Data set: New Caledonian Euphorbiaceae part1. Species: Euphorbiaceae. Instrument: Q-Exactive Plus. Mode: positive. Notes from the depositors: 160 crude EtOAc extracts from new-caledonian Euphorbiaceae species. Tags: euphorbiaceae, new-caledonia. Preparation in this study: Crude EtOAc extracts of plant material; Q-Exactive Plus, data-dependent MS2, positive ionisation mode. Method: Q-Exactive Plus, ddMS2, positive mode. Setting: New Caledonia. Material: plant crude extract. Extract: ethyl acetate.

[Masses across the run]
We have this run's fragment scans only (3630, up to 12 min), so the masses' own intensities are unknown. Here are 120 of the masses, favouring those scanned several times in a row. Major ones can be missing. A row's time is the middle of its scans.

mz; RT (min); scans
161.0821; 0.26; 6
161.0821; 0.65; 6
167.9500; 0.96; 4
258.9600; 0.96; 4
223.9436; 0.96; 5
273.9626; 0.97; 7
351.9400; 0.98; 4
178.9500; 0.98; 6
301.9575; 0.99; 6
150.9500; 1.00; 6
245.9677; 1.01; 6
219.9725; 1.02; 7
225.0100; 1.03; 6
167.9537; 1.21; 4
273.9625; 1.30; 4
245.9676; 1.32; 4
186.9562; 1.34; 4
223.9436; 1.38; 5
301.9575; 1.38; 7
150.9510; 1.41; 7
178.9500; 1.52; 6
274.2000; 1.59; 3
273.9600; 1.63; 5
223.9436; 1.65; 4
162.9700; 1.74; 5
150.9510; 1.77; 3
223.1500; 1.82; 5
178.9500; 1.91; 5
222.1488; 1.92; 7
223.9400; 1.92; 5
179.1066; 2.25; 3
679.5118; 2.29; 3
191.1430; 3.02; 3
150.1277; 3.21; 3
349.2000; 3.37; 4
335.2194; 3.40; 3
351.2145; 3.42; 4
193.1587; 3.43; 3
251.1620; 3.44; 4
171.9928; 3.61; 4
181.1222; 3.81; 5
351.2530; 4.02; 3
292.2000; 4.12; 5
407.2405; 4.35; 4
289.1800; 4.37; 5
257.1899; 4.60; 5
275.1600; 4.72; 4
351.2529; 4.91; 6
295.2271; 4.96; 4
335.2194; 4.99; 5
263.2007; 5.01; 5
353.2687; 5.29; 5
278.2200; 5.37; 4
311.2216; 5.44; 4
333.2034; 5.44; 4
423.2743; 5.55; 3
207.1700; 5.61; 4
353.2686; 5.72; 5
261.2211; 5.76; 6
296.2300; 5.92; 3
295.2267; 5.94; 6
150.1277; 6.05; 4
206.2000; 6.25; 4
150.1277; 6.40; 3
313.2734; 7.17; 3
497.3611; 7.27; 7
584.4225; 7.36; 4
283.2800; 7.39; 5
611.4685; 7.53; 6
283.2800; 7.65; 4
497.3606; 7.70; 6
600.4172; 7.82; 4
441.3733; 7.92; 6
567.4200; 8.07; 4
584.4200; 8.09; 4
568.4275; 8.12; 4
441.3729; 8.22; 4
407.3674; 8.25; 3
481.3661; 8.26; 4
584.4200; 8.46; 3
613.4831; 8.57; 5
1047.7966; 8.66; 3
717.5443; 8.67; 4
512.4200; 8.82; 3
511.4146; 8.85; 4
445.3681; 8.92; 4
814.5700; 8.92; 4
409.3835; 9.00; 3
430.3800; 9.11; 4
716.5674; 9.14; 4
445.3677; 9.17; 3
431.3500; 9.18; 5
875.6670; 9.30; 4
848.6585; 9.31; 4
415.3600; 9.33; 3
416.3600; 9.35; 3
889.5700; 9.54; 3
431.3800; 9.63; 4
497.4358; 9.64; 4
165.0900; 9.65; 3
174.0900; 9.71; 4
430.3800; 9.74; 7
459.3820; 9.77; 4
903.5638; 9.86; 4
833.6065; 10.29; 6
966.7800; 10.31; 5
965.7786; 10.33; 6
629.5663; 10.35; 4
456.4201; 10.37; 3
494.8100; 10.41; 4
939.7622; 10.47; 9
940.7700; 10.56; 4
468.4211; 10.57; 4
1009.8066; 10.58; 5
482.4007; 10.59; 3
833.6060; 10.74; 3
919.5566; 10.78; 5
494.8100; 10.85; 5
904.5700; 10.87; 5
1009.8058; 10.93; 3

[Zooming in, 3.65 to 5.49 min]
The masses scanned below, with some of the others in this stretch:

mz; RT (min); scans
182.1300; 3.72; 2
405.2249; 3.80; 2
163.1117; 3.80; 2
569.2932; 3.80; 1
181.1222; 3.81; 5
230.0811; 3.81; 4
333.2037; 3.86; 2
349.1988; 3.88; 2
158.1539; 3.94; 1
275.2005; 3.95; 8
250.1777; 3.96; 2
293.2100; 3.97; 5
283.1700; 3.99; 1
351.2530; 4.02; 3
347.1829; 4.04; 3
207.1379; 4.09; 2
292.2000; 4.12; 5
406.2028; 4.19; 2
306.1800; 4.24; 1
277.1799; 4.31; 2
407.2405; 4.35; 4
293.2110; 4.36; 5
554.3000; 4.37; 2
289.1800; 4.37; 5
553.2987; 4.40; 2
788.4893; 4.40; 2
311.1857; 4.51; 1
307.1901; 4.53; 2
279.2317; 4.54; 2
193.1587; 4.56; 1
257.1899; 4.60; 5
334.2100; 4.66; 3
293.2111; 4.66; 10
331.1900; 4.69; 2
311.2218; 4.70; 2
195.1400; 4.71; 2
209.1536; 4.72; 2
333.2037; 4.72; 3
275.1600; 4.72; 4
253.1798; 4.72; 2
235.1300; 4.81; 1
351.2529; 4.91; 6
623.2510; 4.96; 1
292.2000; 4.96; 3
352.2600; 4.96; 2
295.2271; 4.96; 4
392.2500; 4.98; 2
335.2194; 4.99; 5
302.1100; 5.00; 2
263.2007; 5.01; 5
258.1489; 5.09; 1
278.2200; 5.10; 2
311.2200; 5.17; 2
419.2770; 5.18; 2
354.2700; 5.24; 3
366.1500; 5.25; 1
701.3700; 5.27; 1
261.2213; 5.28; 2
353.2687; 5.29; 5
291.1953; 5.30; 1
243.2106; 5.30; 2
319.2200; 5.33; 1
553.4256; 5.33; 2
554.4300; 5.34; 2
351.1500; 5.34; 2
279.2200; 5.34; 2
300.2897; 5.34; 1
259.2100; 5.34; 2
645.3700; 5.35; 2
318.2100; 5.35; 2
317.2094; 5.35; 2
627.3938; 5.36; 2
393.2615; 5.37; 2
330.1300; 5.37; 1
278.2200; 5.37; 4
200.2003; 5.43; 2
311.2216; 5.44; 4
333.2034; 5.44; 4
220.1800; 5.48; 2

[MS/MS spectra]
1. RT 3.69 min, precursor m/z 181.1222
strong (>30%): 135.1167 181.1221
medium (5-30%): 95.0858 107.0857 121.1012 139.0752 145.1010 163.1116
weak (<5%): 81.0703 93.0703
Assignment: Neutral formula C11H16O2 ([M+H]+); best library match Dihydroactinidiolide, SMILES CC1(C)CCCC2(C)OC(=O)C=C12. Class: Organoheterocyclic compounds > Benzofurans.
Assigned peaks: 81.0703 C6H9+ (C5H8O2 lost) | 93.0703 C7H9+ (C4H8O2 lost) | 95.0858 C7H11+ (C4H6O2 lost) | 107.0857 C8H11+ (C3H6O2 lost) | 139.0752 C8H11O2+ (C3H6 lost) | 163.1116 C11H15O+ (H2O lost) | 181.1221 C11H17O2+ precursor

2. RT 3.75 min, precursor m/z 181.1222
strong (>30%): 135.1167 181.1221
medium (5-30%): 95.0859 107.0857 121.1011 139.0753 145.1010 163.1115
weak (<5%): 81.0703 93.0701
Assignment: [M+H]+ of Dihydroactinidiolide (C11H16O2); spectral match. CC1(C)CCCC2(C)OC(=O)C=C12. Compound class: Organoheterocyclic compounds / Benzofurans.
Assigned peaks: 81.0703 C6H9+ (C5H8O2 lost) | 93.0701 C7H9+ (C4H8O2 lost) | 95.0859 C7H11+ (C4H6O2 lost) | 107.0857 C8H11+ (C3H6O2 lost) | 139.0753 C8H11O2+ (C3H6 lost) | 163.1115 C11H15O+ (H2O lost) | 181.1221 C11H17O2+ precursor

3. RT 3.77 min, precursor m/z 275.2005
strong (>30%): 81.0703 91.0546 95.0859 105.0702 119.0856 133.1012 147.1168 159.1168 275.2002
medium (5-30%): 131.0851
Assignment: C18H28O3, seen as [M+H-H2O]+: FA 18:4;O. (fatty acid).
Assigned peaks: 81.0703 C6H9+ (C12H18O2 lost) | 91.0546 C7H7+ (C11H20O2 lost) | 95.0859 C7H11+ (C11H16O2 lost) | 105.0702 C8H9+ (C10H18O2 lost) | 119.0856 C9H11+ (C9H16O2 lost) | 131.0851 C10H11+ (C8H16O2 lost) | 159.1168 C12H15+ (C6H12O2 lost) | 275.2002 C18H27O2+ precursor

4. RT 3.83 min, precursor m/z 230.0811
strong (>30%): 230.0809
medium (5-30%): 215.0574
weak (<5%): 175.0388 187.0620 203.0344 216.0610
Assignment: Unknown.

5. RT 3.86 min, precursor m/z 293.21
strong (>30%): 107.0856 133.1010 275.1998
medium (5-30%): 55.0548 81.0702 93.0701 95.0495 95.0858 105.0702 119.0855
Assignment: Lipid FA 18:3;O2 (C18H30O4, [M+H-H2O]+), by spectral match. Class: fatty acid.
Assigned peaks: 55.0548 C4H7+ | 81.0702 C6H9+ | 93.0701 C7H9+ | 95.0495 C6H7O+ (C12H22O2 lost) | 95.0858 C7H11+ (C11H18O3 lost) | 105.0702 C8H9+ (C10H20O3 lost) | 107.0856 C8H11+ (C10H18O3 lost) | 119.0855 C9H11+ (C9H18O3 lost)

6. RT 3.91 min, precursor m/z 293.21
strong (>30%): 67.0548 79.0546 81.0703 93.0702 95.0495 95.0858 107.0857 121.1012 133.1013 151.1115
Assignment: [M+H-H2O]+ of FA 18:3;O2, C18H30O4; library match, given at the level the spectrum supports. Class: fatty acid.
Assigned peaks: 67.0548 C5H7+ | 79.0546 C6H7+ | 81.0703 C6H9+ | 93.0702 C7H9+ | 95.0495 C6H7O+ (C12H22O2 lost) | 95.0858 C7H11+ (C11H18O3 lost) | 107.0857 C8H11+ (C10H18O3 lost) | 151.1115 C10H15O+ (C8H14O2 lost)

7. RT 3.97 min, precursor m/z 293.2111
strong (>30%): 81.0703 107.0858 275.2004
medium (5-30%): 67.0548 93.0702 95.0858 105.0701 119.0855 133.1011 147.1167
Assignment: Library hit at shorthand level: FA 18:3;O2 | C18H30O4 | [M+H-H2O]+. The places of the oxygens and of any double bond are not determined. Class: fatty acid.
Assigned peaks: 67.0548 C5H7+ | 81.0703 C6H9+ | 93.0702 C7H9+ | 95.0858 C7H11+ (C11H18O3 lost) | 105.0701 C8H9+ (C10H20O3 lost) | 107.0858 C8H11+ (C10H18O3 lost) | 119.0855 C9H11+ (C9H18O3 lost) | 275.2004 C18H27O2+ (H2O lost)

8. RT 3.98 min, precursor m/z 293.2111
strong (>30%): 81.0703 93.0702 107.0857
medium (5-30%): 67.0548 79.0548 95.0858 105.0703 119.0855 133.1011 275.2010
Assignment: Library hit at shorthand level: FA 18:3;O2 | C18H30O4 | [M+H-H2O]+. Class: fatty acid.
Assigned peaks: 67.0548 C5H7+ | 79.0548 C6H7+ | 81.0703 C6H9+ | 93.0702 C7H9+ | 95.0858 C7H11+ (C11H18O3 lost) | 105.0703 C8H9+ (C10H20O3 lost) | 107.0857 C8H11+ (C10H18O3 lost) | 119.0855 C9H11+ (C9H18O3 lost) | 275.2010 C18H27O2+ (H2O lost)

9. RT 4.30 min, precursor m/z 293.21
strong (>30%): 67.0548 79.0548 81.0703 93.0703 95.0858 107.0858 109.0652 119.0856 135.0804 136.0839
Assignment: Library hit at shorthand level: FA 18:3;O2 | C18H30O4 | [M+H-H2O]+. Class: fatty acid.
Assigned peaks: 67.0548 C5H7+ | 79.0548 C6H7+ | 81.0703 C6H9+ | 93.0703 C7H9+ | 95.0858 C7H11+ (C11H18O3 lost) | 107.0858 C8H11+ (C10H18O3 lost) | 109.0652 C7H9O+ (C11H20O2 lost) | 119.0856 C9H11+ (C9H18O3 lost) | 135.0804 C9H11O+ (C9H18O2 lost)

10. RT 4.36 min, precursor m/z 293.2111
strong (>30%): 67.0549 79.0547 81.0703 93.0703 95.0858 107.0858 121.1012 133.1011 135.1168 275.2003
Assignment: C18H32O5, seen as [M+H-2H2O]+: FA 18:2;O3. Only the carbons, unsaturation and extra oxygens of the chain are known. Belongs to fatty acid.
Assigned peaks: 67.0549 C5H7+ | 79.0547 C6H7+ | 81.0703 C6H9+ | 93.0703 C7H9+ | 95.0858 C7H11+ (C11H18O3 lost) | 107.0858 C8H11+ (C10H18O3 lost) | 275.2003 C18H27O2+ (H2O lost)

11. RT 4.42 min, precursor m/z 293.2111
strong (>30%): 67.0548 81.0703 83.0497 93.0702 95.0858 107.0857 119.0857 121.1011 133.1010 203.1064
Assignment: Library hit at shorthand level: FA 18:3;O2 | C18H30O4 | [M+H-H2O]+. Class: fatty acid.
Assigned peaks: 67.0548 C5H7+ | 81.0703 C6H9+ | 83.0497 C5H7O+ | 93.0702 C7H9+ | 95.0858 C7H11+ (C11H18O3 lost) | 107.0857 C8H11+ (C10H18O3 lost) | 119.0857 C9H11+ (C9H18O3 lost)

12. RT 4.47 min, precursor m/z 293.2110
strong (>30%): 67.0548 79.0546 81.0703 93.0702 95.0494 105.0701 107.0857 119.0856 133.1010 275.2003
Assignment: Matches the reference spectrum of FA 18:3;O2: C18H30O4, ion [M+H-H2O]+. Class: fatty acid.
Assigned peaks: 67.0548 C5H7+ | 79.0546 C6H7+ | 81.0703 C6H9+ | 93.0702 C7H9+ | 95.0494 C6H7O+ (C12H22O2 lost) | 105.0701 C8H9+ (C10H20O3 lost) | 107.0857 C8H11+ (C10H18O3 lost) | 119.0856 C9H11+ (C9H18O3 lost) | 275.2003 C18H27O2+ (H2O lost)

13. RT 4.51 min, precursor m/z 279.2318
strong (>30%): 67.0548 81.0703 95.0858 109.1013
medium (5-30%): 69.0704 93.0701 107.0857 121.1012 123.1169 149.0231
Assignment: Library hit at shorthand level: FA 18:2;O | C18H32O3 | [M+H-H2O]+. (fatty acid).
Assigned peaks: 67.0548 C5H7+ | 69.0704 C5H9+ | 81.0703 C6H9+ (C12H22O2 lost) | 93.0701 C7H9+ (C11H22O2 lost) | 95.0858 C7H11+ (C11H20O2 lost) | 107.0857 C8H11+ (C10H20O2 lost) | 109.1013 C8H13+ (C10H18O2 lost)

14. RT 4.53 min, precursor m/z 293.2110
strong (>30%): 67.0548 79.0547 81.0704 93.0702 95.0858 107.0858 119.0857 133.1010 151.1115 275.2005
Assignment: C18H30O4, seen as [M+H-H2O]+: FA 18:3;O2. (fatty acid).
Assigned peaks: 67.0548 C5H7+ | 79.0547 C6H7+ | 81.0704 C6H9+ | 93.0702 C7H9+ | 95.0858 C7H11+ (C11H18O3 lost) | 107.0858 C8H11+ (C10H18O3 lost) | 119.0857 C9H11+ (C9H18O3 lost) | 151.1115 C10H15O+ (C8H14O2 lost) | 275.2005 C18H27O2+ (H2O lost)

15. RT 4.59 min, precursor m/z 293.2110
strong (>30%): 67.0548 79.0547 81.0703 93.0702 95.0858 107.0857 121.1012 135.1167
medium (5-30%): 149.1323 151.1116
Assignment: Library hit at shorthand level: FA 18:3;O2 | C18H30O4 | [M+H-H2O]+. (fatty acid).
Assigned peaks: 67.0548 C5H7+ | 79.0547 C6H7+ | 81.0703 C6H9+ | 93.0702 C7H9+ | 95.0858 C7H11+ (C11H18O3 lost) | 107.0857 C8H11+ (C10H18O3 lost) | 149.1323 C11H17+ (C7H12O3 lost) | 151.1116 C10H15O+ (C8H14O2 lost)

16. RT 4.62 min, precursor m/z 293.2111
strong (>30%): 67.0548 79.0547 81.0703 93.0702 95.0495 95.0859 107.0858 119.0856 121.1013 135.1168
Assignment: Lipid FA 18:3;O2 (C18H30O4, [M+H-H2O]+), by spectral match. Belongs to fatty acid.
Assigned peaks: 67.0548 C5H7+ | 79.0547 C6H7+ | 81.0703 C6H9+ | 93.0702 C7H9+ | 95.0495 C6H7O+ (C12H22O2 lost) | 95.0859 C7H11+ (C11H18O3 lost) | 107.0858 C8H11+ (C10H18O3 lost) | 119.0856 C9H11+ (C9H18O3 lost)

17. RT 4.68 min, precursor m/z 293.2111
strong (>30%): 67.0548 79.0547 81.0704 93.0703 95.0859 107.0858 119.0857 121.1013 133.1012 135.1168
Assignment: C18H30O4, seen as [M+H-H2O]+: FA 18:3;O2. Compound class: fatty acid.
Assigned peaks: 67.0548 C5H7+ | 79.0547 C6H7+ | 81.0704 C6H9+ | 93.0703 C7H9+ | 95.0859 C7H11+ (C11H18O3 lost) | 107.0858 C8H11+ (C10H18O3 lost) | 119.0857 C9H11+ (C9H18O3 lost)

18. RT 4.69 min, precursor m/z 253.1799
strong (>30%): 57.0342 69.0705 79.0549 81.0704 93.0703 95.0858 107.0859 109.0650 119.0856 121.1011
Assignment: [M+H]+ of C15H24O3. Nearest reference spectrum Walleminone, C=C1CC(O)C(O)C(C)C(=O)CC2C1CC2(C)C; the fit is partial, so an isomer is as likely. The spectrum does not separate it from 7-methylidene-10-oxo-4-propan-2-ylundec-5-enoic acid (C=C(C=CC(CCC(=O)O)C(C)C)CCC(C)=O). Compound class: Lipids and lipid-like molecules / Prenol lipids.
Assigned peaks: 69.0705 C5H9+ (C10H16O3 lost) | 81.0704 C6H9+ (C9H16O3 lost) | 93.0703 C7H9+ (C8H16O3 lost) | 95.0858 C7H11+ (C8H14O3 lost) | 107.0859 C8H11+ (C7H14O3 lost) | 109.0650 C7H9O+ (C8H16O2 lost) | 119.0856 C9H11+ (C6H14O3 lost)

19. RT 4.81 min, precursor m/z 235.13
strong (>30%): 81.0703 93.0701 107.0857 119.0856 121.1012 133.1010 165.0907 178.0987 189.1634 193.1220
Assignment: By mass alone: 107.0857 C8H11+, 93.0701 C7H9+, 81.0703 C6H9+.

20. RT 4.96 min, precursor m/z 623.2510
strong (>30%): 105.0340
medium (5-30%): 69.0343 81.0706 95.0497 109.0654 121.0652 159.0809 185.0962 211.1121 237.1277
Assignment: By mass alone: 121.0652 C8H9O+, 109.0654 C7H9O+, 95.0497 C6H7O+.

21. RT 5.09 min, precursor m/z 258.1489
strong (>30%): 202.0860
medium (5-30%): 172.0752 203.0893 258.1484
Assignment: Unassigned.

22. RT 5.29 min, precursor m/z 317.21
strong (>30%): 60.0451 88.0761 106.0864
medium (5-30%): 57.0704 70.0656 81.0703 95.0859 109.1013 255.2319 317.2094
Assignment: By mass alone: 109.1013 C8H13+, 106.0864 C4H12NO2+, 95.0859 C7H11+, 88.0761 C4H10NO+, 81.0703 C6H9+, 70.0656 C4H8N+, 57.0704 C4H9+.

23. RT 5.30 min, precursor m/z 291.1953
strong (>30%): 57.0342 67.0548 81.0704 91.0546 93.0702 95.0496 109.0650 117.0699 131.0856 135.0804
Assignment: By mass alone: 135.0804 C9H11O+, 131.0856 C10H11+, 117.0699 C9H9+, 109.0650 C7H9O+, 95.0496 C6H7O+, 93.0702 C7H9+, 91.0546 C7H7+, 81.0704 C6H9+, 67.0548 C5H7+.

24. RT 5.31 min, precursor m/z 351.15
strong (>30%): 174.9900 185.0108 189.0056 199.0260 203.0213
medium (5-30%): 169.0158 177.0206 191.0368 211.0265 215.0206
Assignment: Probably not a sample metabolite as such: nickel adduct ion, NiC15H33O3S+.

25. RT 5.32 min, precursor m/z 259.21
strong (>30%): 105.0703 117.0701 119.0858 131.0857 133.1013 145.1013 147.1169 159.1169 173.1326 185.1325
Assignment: No confident match or formula.

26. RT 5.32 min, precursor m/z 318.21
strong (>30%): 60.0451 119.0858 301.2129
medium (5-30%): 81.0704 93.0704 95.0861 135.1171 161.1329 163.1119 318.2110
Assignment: By mass alone: 95.0861 C7H11+, 93.0704 C7H9+, 81.0704 C6H9+.

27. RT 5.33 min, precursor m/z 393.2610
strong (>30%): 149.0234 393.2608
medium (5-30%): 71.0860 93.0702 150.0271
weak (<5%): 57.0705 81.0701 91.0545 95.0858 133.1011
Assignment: By mass alone: 95.0858 C7H11+, 93.0702 C7H9+, 91.0545 C7H7+, 81.0701 C6H9+, 71.0860 C5H11+, 57.0705 C4H9+.

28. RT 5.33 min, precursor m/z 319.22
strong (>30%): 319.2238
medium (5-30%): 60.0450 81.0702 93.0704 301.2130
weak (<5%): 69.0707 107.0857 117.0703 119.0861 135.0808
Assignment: By mass alone: 119.0861 C9H11+, 117.0703 C9H9+, 107.0857 C8H11+, 93.0704 C7H9+, 81.0702 C6H9+, 60.0450 C2H6NO+.

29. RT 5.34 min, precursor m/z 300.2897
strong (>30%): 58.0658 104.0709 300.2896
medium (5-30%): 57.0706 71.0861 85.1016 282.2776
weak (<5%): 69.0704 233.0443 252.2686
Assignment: By mass alone: 104.0709 C4H10NO2+, 85.1016 C6H13+, 71.0861 C5H11+, 69.0704 C5H9+.

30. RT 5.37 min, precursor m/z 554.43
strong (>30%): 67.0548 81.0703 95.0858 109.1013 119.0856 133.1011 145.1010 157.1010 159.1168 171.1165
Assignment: By mass alone: 171.1165 C13H15+, 159.1168 C12H15+, 157.1010 C12H13+, 119.0856 C9H11+, 109.1013 C8H13+, 95.0858 C7H11+, 81.0703 C6H9+, 67.0548 C5H7+.

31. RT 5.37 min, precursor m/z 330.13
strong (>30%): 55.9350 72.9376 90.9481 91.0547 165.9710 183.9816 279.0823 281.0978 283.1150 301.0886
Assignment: Probably not a sample metabolite as such: iron adduct ion, FeC13H28N3OS+.

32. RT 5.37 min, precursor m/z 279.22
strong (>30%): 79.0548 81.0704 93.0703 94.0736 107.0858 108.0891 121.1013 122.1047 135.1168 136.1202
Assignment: By mass alone: 79.0548 C6H7+.

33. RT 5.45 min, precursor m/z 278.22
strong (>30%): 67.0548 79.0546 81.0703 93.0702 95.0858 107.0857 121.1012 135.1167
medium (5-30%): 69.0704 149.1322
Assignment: Tentative composition C18H29O2+. What was isolated is the M+1 isotope of that ion.

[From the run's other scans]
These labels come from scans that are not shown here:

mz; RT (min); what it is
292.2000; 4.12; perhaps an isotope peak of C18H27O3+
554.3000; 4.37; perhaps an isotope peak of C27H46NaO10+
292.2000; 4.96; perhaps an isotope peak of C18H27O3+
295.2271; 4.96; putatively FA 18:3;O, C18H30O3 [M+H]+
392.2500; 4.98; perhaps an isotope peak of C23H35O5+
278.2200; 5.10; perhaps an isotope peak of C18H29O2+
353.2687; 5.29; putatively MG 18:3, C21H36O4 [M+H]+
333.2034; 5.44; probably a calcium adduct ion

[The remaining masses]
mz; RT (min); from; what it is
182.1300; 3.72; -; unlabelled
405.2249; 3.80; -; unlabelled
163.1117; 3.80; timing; probably [M+H-H2O]+ of the molecule that gives 181.1222 (putatively Dihydroactinidiolide)
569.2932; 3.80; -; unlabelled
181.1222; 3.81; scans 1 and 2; putatively Dihydroactinidiolide, C11H16O2 [M+H]+
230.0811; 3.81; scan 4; unlabelled
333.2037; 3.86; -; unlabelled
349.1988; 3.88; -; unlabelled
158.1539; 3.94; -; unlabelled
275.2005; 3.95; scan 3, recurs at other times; putatively FA 18:4;O, C18H28O3 [M+H-H2O]+ (perhaps background, or a peak's tail)
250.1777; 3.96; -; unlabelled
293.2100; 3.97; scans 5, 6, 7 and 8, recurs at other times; putatively FA 18:3;O2, C18H30O4 [M+H-H2O]+ (perhaps background, or a peak's tail)
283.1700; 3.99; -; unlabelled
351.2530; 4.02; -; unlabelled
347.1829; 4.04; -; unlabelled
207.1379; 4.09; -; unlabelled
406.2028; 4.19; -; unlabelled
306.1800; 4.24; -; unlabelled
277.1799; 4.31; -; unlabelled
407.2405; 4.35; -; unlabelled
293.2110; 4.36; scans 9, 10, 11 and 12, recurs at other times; putatively FA 18:3;O2, C18H30O4 [M+H-H2O]+ (perhaps background, or a peak's tail)
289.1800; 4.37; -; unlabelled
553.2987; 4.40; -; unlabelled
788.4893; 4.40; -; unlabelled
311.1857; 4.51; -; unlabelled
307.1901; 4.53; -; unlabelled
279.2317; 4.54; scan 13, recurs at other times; putatively FA 18:2;O, C18H32O3 [M+H-H2O]+ (perhaps background, or a peak's tail)
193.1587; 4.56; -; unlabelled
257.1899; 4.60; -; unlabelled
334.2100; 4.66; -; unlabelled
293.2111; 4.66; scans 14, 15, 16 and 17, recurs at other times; putatively FA 18:3;O2, C18H30O4 [M+H-H2O]+ (perhaps background, or a peak's tail)
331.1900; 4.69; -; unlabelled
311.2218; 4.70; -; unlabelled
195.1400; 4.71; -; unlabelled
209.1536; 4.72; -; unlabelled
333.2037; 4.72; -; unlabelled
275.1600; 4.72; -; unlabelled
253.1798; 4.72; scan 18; tentatively Walleminone or an isomer, C15H24O3 [M+H]+
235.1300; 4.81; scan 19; unlabelled
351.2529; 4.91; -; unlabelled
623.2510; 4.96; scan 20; unlabelled
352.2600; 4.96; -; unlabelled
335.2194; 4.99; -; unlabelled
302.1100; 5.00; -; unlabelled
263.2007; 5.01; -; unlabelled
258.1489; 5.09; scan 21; unlabelled
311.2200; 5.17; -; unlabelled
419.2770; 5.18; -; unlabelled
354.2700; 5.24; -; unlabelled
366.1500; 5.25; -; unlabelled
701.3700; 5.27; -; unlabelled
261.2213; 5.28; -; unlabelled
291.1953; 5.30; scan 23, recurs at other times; unlabelled (perhaps background, or a peak's tail)
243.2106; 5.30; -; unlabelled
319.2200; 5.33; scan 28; unlabelled
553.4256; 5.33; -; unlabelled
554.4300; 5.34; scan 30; unlabelled
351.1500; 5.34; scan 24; probably a nickel adduct ion
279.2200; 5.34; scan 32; unlabelled
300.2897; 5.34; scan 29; unlabelled
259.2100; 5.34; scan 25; unlabelled
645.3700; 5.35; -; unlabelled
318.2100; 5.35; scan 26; unlabelled
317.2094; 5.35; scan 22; unlabelled
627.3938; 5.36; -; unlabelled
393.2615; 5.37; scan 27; unlabelled
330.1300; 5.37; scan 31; probably an iron adduct ion
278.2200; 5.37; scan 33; perhaps an isotope peak of C18H29O2+
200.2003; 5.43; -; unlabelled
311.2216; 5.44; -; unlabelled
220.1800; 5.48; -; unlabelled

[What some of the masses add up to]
- At 3.81 min, 2 masses probably come from one molecule, putatively Dihydroactinidiolide (C11H16O2): 181.1222 [M+H]+ and 163.1117 [M+H-H2O]+.